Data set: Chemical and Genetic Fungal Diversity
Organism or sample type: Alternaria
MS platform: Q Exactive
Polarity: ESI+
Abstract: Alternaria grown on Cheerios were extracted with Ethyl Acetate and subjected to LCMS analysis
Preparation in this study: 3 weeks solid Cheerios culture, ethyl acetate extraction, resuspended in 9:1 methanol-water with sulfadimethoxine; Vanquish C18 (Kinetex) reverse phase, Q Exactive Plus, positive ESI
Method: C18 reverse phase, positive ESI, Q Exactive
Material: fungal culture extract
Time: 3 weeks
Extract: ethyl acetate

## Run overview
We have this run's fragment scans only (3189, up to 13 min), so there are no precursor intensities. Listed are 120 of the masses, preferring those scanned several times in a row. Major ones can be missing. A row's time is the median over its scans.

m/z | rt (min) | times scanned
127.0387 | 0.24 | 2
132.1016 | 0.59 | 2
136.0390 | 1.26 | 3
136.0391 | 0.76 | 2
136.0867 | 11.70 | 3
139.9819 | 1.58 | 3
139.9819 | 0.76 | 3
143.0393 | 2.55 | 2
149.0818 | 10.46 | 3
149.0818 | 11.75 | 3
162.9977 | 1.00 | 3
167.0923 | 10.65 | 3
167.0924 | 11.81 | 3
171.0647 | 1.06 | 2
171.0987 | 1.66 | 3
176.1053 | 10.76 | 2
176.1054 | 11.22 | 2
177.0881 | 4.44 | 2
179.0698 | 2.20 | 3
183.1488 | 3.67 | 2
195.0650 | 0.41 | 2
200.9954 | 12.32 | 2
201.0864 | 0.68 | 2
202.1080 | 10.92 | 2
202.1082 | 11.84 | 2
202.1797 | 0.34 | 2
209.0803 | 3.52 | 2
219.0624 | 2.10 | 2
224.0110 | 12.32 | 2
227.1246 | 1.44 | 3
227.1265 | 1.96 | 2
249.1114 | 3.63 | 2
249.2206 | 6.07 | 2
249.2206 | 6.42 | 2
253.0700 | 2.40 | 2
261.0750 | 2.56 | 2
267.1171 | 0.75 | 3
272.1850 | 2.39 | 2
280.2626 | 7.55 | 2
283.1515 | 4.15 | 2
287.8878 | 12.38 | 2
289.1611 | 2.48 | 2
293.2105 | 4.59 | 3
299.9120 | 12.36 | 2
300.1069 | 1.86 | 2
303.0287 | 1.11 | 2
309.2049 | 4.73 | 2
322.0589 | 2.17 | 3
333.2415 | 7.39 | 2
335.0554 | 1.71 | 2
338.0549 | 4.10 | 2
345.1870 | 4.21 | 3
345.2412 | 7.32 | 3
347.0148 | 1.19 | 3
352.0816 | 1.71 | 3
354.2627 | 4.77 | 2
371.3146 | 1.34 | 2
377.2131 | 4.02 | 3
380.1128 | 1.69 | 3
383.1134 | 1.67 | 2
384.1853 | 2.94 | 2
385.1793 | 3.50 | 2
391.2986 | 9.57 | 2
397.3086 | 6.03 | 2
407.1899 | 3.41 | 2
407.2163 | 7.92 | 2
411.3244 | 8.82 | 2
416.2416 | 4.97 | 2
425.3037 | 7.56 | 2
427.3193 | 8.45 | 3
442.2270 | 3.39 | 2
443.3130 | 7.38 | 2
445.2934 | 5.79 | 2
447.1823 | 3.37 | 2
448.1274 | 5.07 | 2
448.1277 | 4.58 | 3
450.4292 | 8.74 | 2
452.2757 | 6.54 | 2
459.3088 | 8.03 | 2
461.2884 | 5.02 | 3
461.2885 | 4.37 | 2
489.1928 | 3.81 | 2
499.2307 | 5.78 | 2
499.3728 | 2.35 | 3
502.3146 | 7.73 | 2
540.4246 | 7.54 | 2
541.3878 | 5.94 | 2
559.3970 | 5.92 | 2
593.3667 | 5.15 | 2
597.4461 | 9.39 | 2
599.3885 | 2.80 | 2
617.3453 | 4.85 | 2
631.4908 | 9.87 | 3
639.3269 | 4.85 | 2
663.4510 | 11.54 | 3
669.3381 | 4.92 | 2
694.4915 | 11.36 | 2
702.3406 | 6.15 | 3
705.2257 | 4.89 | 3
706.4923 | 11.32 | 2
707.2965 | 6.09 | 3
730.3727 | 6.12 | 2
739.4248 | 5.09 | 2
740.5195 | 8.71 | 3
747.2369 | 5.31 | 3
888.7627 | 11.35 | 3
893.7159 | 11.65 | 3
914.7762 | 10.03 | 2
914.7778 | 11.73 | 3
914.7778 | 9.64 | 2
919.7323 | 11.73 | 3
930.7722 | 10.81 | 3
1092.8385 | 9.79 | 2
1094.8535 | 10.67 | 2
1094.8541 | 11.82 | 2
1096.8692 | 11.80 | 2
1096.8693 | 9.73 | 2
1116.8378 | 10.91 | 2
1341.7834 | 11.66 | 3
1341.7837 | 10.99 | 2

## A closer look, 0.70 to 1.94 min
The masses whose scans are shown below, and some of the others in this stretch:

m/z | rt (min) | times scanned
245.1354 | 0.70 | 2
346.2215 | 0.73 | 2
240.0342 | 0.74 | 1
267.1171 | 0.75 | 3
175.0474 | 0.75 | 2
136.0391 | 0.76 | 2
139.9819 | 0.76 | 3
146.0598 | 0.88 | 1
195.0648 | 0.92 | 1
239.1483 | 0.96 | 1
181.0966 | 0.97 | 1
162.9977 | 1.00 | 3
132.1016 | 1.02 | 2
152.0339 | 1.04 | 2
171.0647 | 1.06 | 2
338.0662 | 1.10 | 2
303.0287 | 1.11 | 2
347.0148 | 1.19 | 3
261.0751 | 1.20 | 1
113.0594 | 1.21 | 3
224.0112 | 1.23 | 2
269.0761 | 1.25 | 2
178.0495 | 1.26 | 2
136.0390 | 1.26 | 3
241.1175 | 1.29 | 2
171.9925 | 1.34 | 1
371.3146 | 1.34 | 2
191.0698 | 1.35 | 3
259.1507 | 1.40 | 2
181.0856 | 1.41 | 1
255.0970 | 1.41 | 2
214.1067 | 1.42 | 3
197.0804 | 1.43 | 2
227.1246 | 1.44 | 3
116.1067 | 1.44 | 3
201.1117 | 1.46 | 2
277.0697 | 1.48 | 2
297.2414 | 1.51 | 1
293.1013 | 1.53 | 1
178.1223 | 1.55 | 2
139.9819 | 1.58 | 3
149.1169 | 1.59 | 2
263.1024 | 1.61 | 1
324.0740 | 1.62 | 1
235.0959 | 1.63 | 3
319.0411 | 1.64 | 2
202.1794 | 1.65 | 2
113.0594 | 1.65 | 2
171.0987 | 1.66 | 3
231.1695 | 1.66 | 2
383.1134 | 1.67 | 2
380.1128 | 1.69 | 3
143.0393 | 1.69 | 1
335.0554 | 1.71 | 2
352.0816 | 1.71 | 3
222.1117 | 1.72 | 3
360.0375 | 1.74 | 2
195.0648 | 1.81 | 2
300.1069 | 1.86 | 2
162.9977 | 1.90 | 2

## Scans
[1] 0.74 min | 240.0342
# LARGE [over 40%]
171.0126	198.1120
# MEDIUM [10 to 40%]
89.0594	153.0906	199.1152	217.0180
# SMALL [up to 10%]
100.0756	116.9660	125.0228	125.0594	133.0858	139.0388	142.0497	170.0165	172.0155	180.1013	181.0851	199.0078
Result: Fragments with one fitting formula: 142.0497 C6H8NO3+, 139.0388 C7H7O3+.

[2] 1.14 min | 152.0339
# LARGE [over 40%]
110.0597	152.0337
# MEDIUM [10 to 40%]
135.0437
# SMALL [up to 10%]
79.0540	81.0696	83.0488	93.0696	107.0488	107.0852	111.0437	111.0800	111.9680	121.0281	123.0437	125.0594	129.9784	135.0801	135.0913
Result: Not annotated.

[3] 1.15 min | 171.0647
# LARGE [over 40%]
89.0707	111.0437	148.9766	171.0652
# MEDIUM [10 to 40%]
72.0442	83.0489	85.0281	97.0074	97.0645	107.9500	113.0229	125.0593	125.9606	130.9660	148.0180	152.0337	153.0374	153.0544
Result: C8H11O4+; most likely C8H10O4 as [M+H]+. No structure assigned.

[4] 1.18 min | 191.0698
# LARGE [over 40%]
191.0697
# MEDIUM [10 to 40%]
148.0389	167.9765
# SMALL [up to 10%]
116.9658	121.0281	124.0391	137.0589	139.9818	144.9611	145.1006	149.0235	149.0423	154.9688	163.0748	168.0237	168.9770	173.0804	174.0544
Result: Ion formula C11H11O3+; adduct and structure open. A better scan would help confirm this.

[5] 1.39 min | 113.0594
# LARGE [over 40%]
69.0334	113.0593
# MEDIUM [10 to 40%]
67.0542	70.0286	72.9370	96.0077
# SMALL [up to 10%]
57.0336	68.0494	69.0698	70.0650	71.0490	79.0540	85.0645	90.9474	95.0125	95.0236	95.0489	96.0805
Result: Ion formula C6H9O2+; adduct and structure open.
Possible structures for C6H10O3 [M+H-H2O]+ (probability):
0.14 (Hydroxyethyl)methacrylate, C=C(C)C(=O)OCCO
0.86 not listed
Fragment ions:
113.0593 precursor
95.0489 C6H7O+ (H2O lost)
85.0645 C5H9O+ (CO lost)
71.0490 C4H7O+ (C2H2O lost)
69.0698 C5H9+ (CO2 lost)
69.0334 C4H5O+ (C2H4O lost)
67.0542 C5H7+ (CH2O2 lost)

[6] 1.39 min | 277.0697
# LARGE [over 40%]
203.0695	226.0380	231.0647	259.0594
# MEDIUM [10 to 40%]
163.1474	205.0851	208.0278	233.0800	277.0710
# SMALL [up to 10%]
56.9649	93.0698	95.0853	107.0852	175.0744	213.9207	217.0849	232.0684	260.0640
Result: C14H13O6+; most likely C14H12O6 as [M+H]+. No structure assigned.
Fragment ions:
277.0710 precursor
259.0594 C14H11O5+ (H2O lost)
233.0800 C13H13O4+ (CO2 lost)
231.0647 C13H11O4+ (CH2O2 lost)
205.0851 C12H13O3+ (C2O3 lost)
203.0695 C12H11O3+ (C2H2O3 lost)
175.0744 C11H11O2+
93.0698 C7H9+

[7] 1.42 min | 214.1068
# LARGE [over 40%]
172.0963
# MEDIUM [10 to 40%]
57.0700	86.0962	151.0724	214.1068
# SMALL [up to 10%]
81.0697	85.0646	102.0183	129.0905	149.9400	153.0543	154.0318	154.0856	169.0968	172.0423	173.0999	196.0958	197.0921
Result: Ion formula C10H16NO4+; adduct and structure open.
Fragment ions:
214.1068 precursor
172.0963 C8H14NO3+ (C2H2O lost)
86.0962 C5H12N+
85.0646 C5H9O+
57.0700 C4H9+

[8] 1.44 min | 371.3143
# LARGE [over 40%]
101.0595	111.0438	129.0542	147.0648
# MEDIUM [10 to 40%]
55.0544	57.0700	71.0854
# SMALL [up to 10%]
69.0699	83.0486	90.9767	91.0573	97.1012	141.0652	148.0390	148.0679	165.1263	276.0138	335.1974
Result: Level 3: C22H42O4 | [M+H]+ | Di(2-ethylhexyl) adipate or isomer | CCCCC(CC)COC(=O)CCCCC(=O)OCC(CC)CCCC.
Fragment ions:
147.0648 C6H11O4+
129.0542 C6H9O3+
111.0438 C6H7O2+
101.0595 C5H9O2+
83.0486 C5H7O+
71.0854 C5H11+
57.0700 C4H9+
55.0544 C4H7+

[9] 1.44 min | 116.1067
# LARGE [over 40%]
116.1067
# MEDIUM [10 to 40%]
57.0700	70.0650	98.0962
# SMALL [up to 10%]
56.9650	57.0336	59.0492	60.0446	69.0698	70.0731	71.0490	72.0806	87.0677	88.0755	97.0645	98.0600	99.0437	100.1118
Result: Ion formula C6H14NO+; adduct and structure open.
Fragment ions:
116.1067 precursor
98.0962 C6H12N+ (H2O lost)
88.0755 C4H10NO+ (C2H4 lost)
72.0806 C4H10N+ (C2H4O lost)
71.0490 C4H7O+ (C2H7N lost)
70.0650 C4H8N+ (C2H6O lost)
69.0698 C5H9+ (CH5NO lost)
60.0446 C2H6NO+ (C4H8 lost)
59.0492 C3H7O+ (C3H7N lost)
57.0700 C4H9+ (C2H5NO lost)
57.0336 C3H5O+ (C3H9N lost)

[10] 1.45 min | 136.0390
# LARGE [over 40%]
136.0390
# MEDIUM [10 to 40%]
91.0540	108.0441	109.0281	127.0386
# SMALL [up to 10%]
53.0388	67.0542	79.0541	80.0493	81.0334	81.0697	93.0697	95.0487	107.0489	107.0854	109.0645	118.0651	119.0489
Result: Ion formula C7H6NO2+; adduct and structure open.
Fragment ions:
136.0390 precursor
109.0281 C6H5O2+ (HCN lost)
108.0441 C6H6NO+ (CO lost)
81.0334 C5H5O+ (C2HNO lost)
80.0493 C5H6N+ (C2O2 lost)
53.0388 C4H5+ (C3HNO2 lost)

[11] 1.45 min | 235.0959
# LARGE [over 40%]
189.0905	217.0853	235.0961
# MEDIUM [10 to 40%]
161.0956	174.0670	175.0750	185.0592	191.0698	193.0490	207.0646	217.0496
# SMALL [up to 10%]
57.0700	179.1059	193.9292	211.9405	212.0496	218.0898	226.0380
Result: C13H15O4+; most likely C13H14O4 as [M+H]+. No structure assigned.
Fragment ions:
235.0961 precursor
217.0853 C13H13O3+ (H2O lost)
207.0646 C11H11O4+ (C2H4 lost)
193.0490 C10H9O4+ (C3H6 lost)
191.0698 C11H11O3+ (C2H4O lost)
189.0905 C12H13O2+ (CH2O2 lost)
185.0592 C12H9O2+
179.1059 C11H15O2+ (C2O2 lost)
175.0750 C11H11O2+ (C2H4O2 lost)
174.0670 C11H10O2+•
161.0956 C11H13O+ (C2H2O3 lost)
57.0700 C4H9+

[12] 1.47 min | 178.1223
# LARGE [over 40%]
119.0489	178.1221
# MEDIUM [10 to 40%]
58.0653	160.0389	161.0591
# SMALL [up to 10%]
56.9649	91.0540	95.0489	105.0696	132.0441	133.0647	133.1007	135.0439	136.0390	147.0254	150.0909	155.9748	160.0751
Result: Ion formula C11H16NO+; adduct and structure open.
Possible structures for C11H16NO [M]+ (probability):
0.25 (2-formylphenyl)methyl-trimethylazanium, C[N+](C)(C)Cc1ccccc1C=O
0.04 trimethyl(phenacyl)azanium, C[N+](C)(C)CC(=O)c1ccccc1
0.03 (3-formylphenyl)methyl-trimethylazanium, C[N+](C)(C)Cc1cccc(C=O)c1
0.68 not listed
Fragment ions:
178.1221 precursor
150.0909 C9H12NO+ (C2H4 lost)
133.1007 C10H13+ (CH3NO lost)
133.0647 C9H9O+ (C2H7N lost)
119.0489 C8H7O+ (C3H9N lost)
105.0696 C8H9+ (C3H7NO lost)
95.0489 C6H7O+ (C5H9N lost)
91.0540 C7H7+ (C4H9NO lost)
58.0653 C3H8N+

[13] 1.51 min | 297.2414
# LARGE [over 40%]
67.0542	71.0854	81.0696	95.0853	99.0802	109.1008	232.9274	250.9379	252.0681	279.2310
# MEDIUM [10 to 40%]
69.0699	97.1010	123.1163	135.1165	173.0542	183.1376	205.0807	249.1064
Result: Ion formula C18H33O3+; adduct and structure open.
Fragment ions:
279.2310 C18H31O2+ (H2O lost)
183.1376 C11H19O2+
135.1165 C10H15+
123.1163 C9H15+
109.1008 C8H13+
99.0802 C6H11O+
97.1010 C7H13+
95.0853 C7H11+
81.0696 C6H9+
71.0854 C5H11+
69.0699 C5H9+
67.0542 C5H7+

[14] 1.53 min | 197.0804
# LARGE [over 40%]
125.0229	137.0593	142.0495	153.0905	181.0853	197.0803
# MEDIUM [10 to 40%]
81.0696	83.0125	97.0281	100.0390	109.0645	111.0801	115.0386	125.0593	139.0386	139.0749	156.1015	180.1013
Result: Ion formula C10H13O4+; adduct and structure open.
Fragment ions:
197.0803 precursor
153.0905 C9H13O2+ (CO2 lost)
139.0749 C8H11O2+ (C2H2O2 lost)
139.0386 C7H7O3+ (C3H6O lost)
137.0593 C8H9O2+ (C2H4O2 lost)
125.0593 C7H9O2+ (C3H4O2 lost)
125.0229 C6H5O3+ (C4H8O lost)
115.0386 C5H7O3+ (C5H6O lost)
111.0801 C7H11O+ (C3H2O3 lost)
109.0645 C7H9O+ (C3H4O3 lost)
97.0281 C5H5O2+
83.0125 C4H3O2+
81.0696 C6H9+

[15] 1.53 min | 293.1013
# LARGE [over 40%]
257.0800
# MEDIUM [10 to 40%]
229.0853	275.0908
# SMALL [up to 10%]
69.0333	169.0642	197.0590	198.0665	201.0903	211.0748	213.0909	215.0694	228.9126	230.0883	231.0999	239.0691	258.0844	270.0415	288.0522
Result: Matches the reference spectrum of Altenuene. Formula C15H16O6, ion [M+H]+, structure COc1cc(O)c2c(c1)C1=CC(O)C(O)CC1(C)OC2=O.
Fragment ions:
275.0908 C15H15O5+ (H2O lost)
257.0800 C15H13O4+ (2 H2O lost)
239.0691 C15H11O3+ (3 H2O lost)
231.0999 C14H15O3+ (CH2O3 lost)
229.0853 C14H13O3+ (CH2O2 + H2O lost)
215.0694 C13H11O3+ (C2H6O3 lost)
213.0909 C14H13O2+ (CH4O4 lost)
211.0748 C14H11O2+
201.0903 C13H13O2+ (C2H4O4 lost)
197.0590 C13H9O2+
169.0642 C12H9O+
69.0333 C4H5O+

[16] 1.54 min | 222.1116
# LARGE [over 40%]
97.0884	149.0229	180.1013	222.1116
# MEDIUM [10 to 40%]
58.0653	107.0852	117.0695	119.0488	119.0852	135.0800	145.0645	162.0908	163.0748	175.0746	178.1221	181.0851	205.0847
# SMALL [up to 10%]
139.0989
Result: Ion formula C12H16NO3+; adduct and structure open.
Fragment ions:
222.1116 precursor
205.0847 C12H13O3+ (NH3 lost)
181.0851 C10H13O3+ (C2H3N lost)
180.1013 C10H14NO2+ (C2H2O lost)
178.1221 C11H16NO+ (CO2 lost)
175.0746 C11H11O2+ (CH5NO lost)
163.0748 C10H11O2+ (C2H5NO lost)
162.0908 C10H12NO+ (C2H4O2 lost)
149.0229 C8H5O3+ (C4H11N lost)
145.0645 C10H9O+ (C2H7NO2 lost)
135.0800 C9H11O+ (C3H5NO2 lost)
119.0852 C9H11+
119.0488 C8H7O+
117.0695 C9H9+
107.0852 C8H11+
58.0653 C3H8N+

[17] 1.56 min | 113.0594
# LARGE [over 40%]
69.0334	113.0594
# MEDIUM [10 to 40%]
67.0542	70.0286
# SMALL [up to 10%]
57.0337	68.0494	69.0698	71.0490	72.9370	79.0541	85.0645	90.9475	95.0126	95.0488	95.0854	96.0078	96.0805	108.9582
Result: Ion formula C6H9O2+; adduct and structure open.
Possible structures for C6H10O3 [M+H-H2O]+ (probability):
0.14 (Hydroxyethyl)methacrylate, C=C(C)C(=O)OCCO
0.86 not listed
Fragment ions:
113.0594 precursor
95.0488 C6H7O+ (H2O lost)
85.0645 C5H9O+ (CO lost)
71.0490 C4H7O+ (C2H2O lost)
69.0698 C5H9+ (CO2 lost)
69.0334 C4H5O+ (C2H4O lost)
67.0542 C5H7+ (CH2O2 lost)

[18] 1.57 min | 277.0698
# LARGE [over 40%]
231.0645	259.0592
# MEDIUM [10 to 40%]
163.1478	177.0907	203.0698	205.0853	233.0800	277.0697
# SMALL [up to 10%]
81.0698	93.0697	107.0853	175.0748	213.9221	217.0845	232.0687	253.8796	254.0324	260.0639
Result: C14H13O6+; most likely C14H12O6 as [M+H]+. No structure assigned.
Fragment ions:
277.0697 precursor
259.0592 C14H11O5+ (H2O lost)
233.0800 C13H13O4+ (CO2 lost)
231.0645 C13H11O4+ (CH2O2 lost)
205.0853 C12H13O3+ (C2O3 lost)
203.0698 C12H11O3+ (C2H2O3 lost)
177.0907 C11H13O2+ (C3O4 lost)
175.0748 C11H11O2+
93.0697 C7H9+
81.0698 C6H9+

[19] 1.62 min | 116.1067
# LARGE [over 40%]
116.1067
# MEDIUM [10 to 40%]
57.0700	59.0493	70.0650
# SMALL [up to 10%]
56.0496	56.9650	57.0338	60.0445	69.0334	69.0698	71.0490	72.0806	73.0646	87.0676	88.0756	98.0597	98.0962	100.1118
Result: Ion formula C6H14NO+; adduct and structure open.
Fragment ions:
116.1067 precursor
98.0962 C6H12N+ (H2O lost)
88.0756 C4H10NO+ (C2H4 lost)
73.0646 C4H9O+ (C2H5N lost)
72.0806 C4H10N+ (C2H4O lost)
71.0490 C4H7O+ (C2H7N lost)
70.0650 C4H8N+ (C2H6O lost)
69.0698 C5H9+ (CH5NO lost)
60.0445 C2H6NO+ (C4H8 lost)
59.0493 C3H7O+ (C3H7N lost)
57.0700 C4H9+ (C2H5NO lost)
57.0338 C3H5O+ (C3H9N lost)
56.0496 C3H6N+ (C3H8O lost)

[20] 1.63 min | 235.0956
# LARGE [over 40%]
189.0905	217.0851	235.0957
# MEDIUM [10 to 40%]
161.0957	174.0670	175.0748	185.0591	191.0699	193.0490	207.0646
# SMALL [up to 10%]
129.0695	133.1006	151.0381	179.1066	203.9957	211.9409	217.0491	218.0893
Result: C13H15O4+; most likely C13H14O4 as [M+H]+. No structure assigned.
Fragment ions:
235.0957 precursor
217.0851 C13H13O3+ (H2O lost)
207.0646 C11H11O4+ (C2H4 lost)
193.0490 C10H9O4+ (C3H6 lost)
191.0699 C11H11O3+ (C2H4O lost)
189.0905 C12H13O2+ (CH2O2 lost)
185.0591 C12H9O2+
179.1066 C11H15O2+ (C2O2 lost)
175.0748 C11H11O2+ (C2H4O2 lost)
174.0670 C11H10O2+•
161.0957 C11H13O+ (C2H2O3 lost)
151.0381 C8H7O3+ (C5H8O lost)
133.1006 C10H13+
129.0695 C10H9+

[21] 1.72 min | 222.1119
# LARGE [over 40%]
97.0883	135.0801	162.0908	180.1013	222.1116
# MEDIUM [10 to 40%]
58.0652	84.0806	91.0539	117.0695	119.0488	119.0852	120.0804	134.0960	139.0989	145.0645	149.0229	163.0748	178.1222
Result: Ion formula C12H16NO3+; adduct and structure open.
Fragment ions:
222.1116 precursor
180.1013 C10H14NO2+ (C2H2O lost)
178.1222 C11H16NO+ (CO2 lost)
163.0748 C10H11O2+ (C2H5NO lost)
162.0908 C10H12NO+ (C2H4O2 lost)
149.0229 C8H5O3+ (C4H11N lost)
145.0645 C10H9O+ (C2H7NO2 lost)
135.0801 C9H11O+ (C3H5NO2 lost)
134.0960 C9H12N+ (C3H4O3 lost)
120.0804 C8H10N+
119.0852 C9H11+
119.0488 C8H7O+
117.0695 C9H9+
91.0539 C7H7+
84.0806 C5H10N+
58.0652 C3H8N+

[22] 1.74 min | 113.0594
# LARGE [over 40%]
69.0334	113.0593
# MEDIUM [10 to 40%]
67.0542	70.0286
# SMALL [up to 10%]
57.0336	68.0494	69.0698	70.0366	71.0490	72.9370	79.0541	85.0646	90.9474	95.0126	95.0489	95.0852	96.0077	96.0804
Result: Ion formula C6H9O2+; adduct and structure open.
Possible structures for C6H10O3 [M+H-H2O]+ (probability):
0.14 (Hydroxyethyl)methacrylate, C=C(C)C(=O)OCCO
0.86 not listed
Fragment ions:
113.0593 precursor
95.0489 C6H7O+ (H2O lost)
85.0646 C5H9O+ (CO lost)
71.0490 C4H7O+ (C2H2O lost)
69.0698 C5H9+ (CO2 lost)
69.0334 C4H5O+ (C2H4O lost)
67.0542 C5H7+ (CH2O2 lost)

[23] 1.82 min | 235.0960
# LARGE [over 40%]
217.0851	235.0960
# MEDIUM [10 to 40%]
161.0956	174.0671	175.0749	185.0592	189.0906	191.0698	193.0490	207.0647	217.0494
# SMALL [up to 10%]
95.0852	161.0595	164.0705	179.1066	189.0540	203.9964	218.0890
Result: C13H15O4+; most likely C13H14O4 as [M+H]+. No structure assigned.
Fragment ions:
235.0960 precursor
217.0851 C13H13O3+ (H2O lost)
207.0647 C11H11O4+ (C2H4 lost)
193.0490 C10H9O4+ (C3H6 lost)
191.0698 C11H11O3+ (C2H4O lost)
189.0906 C12H13O2+ (CH2O2 lost)
185.0592 C12H9O2+
179.1066 C11H15O2+ (C2O2 lost)
175.0749 C11H11O2+ (C2H4O2 lost)
174.0671 C11H10O2+•
161.0956 C11H13O+ (C2H2O3 lost)
161.0595 C10H9O2+ (C3H6O2 lost)
95.0852 C7H11+

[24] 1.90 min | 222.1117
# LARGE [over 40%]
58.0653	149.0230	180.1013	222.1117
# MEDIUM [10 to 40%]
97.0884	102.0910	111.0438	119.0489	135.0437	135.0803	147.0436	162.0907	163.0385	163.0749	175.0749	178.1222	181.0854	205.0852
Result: Ion formula C12H16NO3+; adduct and structure open.
Fragment ions:
222.1117 precursor
205.0852 C12H13O3+ (NH3 lost)
181.0854 C10H13O3+ (C2H3N lost)
180.1013 C10H14NO2+ (C2H2O lost)
178.1222 C11H16NO+ (CO2 lost)
175.0749 C11H11O2+ (CH5NO lost)
163.0749 C10H11O2+ (C2H5NO lost)
163.0385 C9H7O3+ (C3H9N lost)
162.0907 C10H12NO+ (C2H4O2 lost)
149.0230 C8H5O3+ (C4H11N lost)
147.0436 C9H7O2+ (C3H9NO lost)
135.0803 C9H11O+ (C3H5NO2 lost)
135.0437 C8H7O2+ (C4H9NO lost)
119.0489 C8H7O+
111.0438 C6H7O2+
102.0910 C5H12NO+
58.0653 C3H8N+

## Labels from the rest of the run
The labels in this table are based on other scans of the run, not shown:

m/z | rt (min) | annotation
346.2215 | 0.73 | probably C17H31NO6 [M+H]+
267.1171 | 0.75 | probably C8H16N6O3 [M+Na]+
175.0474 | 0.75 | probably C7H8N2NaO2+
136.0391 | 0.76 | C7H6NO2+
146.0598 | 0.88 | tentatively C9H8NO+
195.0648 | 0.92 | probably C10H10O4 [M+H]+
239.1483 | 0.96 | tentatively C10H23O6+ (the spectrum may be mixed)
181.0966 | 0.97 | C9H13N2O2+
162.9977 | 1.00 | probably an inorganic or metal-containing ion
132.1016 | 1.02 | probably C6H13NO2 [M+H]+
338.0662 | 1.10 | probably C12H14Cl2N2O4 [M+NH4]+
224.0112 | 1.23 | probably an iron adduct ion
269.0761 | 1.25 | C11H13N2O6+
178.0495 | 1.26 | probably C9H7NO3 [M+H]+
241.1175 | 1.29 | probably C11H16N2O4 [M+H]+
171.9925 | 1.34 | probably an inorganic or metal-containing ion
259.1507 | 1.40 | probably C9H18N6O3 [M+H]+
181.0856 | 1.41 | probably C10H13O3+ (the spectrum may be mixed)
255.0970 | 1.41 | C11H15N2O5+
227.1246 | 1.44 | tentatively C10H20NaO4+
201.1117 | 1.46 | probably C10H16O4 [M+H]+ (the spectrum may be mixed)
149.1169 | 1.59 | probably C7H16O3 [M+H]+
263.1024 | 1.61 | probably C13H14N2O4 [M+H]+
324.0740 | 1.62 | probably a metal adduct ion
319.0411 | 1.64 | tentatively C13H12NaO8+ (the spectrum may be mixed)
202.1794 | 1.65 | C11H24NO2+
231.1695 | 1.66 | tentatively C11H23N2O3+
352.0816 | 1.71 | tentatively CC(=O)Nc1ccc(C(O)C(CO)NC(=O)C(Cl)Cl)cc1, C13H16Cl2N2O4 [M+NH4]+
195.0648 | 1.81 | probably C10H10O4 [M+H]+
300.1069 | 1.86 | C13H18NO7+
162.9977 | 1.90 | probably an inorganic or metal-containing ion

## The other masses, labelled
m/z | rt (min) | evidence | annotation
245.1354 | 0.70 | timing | probably [M+H]+ of the molecule that gives 267.1171 (C8H16N6O3)
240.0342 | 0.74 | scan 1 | no label
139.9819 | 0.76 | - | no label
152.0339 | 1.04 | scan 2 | no label
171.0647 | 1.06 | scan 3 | probably C8H10O4 [M+H]+
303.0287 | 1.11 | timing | probably [M+H-H2O]+ of the molecule that gives 338.0662 (C12H14Cl2N2O4)
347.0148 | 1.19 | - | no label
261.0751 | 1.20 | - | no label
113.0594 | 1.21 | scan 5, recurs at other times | C6H9O2+ (perhaps background, or a peak's tail)
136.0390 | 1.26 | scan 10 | C7H6NO2+
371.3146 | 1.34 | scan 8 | tentatively Di(2-ethylhexyl) adipate or an isomer, C22H42O4 [M+H]+, usually a lab contaminant
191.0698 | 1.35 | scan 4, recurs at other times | probably C11H11O3+ (perhaps background, or a peak's tail)
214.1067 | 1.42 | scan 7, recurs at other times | C10H16NO4+ (perhaps background, or a peak's tail)
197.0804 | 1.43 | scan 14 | C10H13O4+
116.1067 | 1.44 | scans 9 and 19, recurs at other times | C6H14NO+ (perhaps background, or a peak's tail)
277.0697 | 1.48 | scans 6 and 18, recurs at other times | probably C14H12O6 [M+H]+ (perhaps background, or a peak's tail)
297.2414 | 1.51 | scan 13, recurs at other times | C18H33O3+ (perhaps background, or a peak's tail)
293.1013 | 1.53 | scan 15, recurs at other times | putatively Altenuene, C15H16O6 [M+H]+ (perhaps background, or a peak's tail)
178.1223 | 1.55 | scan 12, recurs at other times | C11H16NO+ (perhaps background, or a peak's tail)
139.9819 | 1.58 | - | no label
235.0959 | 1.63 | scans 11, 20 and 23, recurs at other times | probably C13H14O4 [M+H]+ (perhaps background, or a peak's tail)
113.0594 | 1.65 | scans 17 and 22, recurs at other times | C6H9O2+ (perhaps background, or a peak's tail)
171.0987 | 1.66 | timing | probably [M+Na]+ of the molecule that gives 149.1169 (C7H16O3)
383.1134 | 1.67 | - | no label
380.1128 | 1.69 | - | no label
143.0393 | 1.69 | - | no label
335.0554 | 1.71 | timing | probably [M+H]+ of the molecule that gives 352.0816 (tentatively CC(=O)Nc1ccc(C(O)C(CO)NC(=O)C(Cl)Cl)cc1)
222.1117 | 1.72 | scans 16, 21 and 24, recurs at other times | C12H16NO3+ (perhaps background, or a peak's tail)
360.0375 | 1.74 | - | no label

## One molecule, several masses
- At 0.75 min, 2 masses probably come from one molecule, C8H16N6O3: 267.1171 [M+Na]+ and 245.1354 [M+H]+.
- At 1.10 min, 2 masses probably come from one molecule, C12H14Cl2N2O4: 338.0662 [M+NH4]+ and 303.0287 [M+H-H2O]+.
- At 1.59 min, 2 masses probably come from one molecule, C7H16O3: 149.1169 [M+H]+ and 171.0987 [M+Na]+.
- At 1.71 min, 2 masses probably come from one molecule, tentatively CC(=O)Nc1ccc(C(O)C(CO)NC(=O)C(Cl)Cl)cc1 (C13H16Cl2N2O4): 352.0816 [M+NH4]+ and 335.0554 [M+H]+.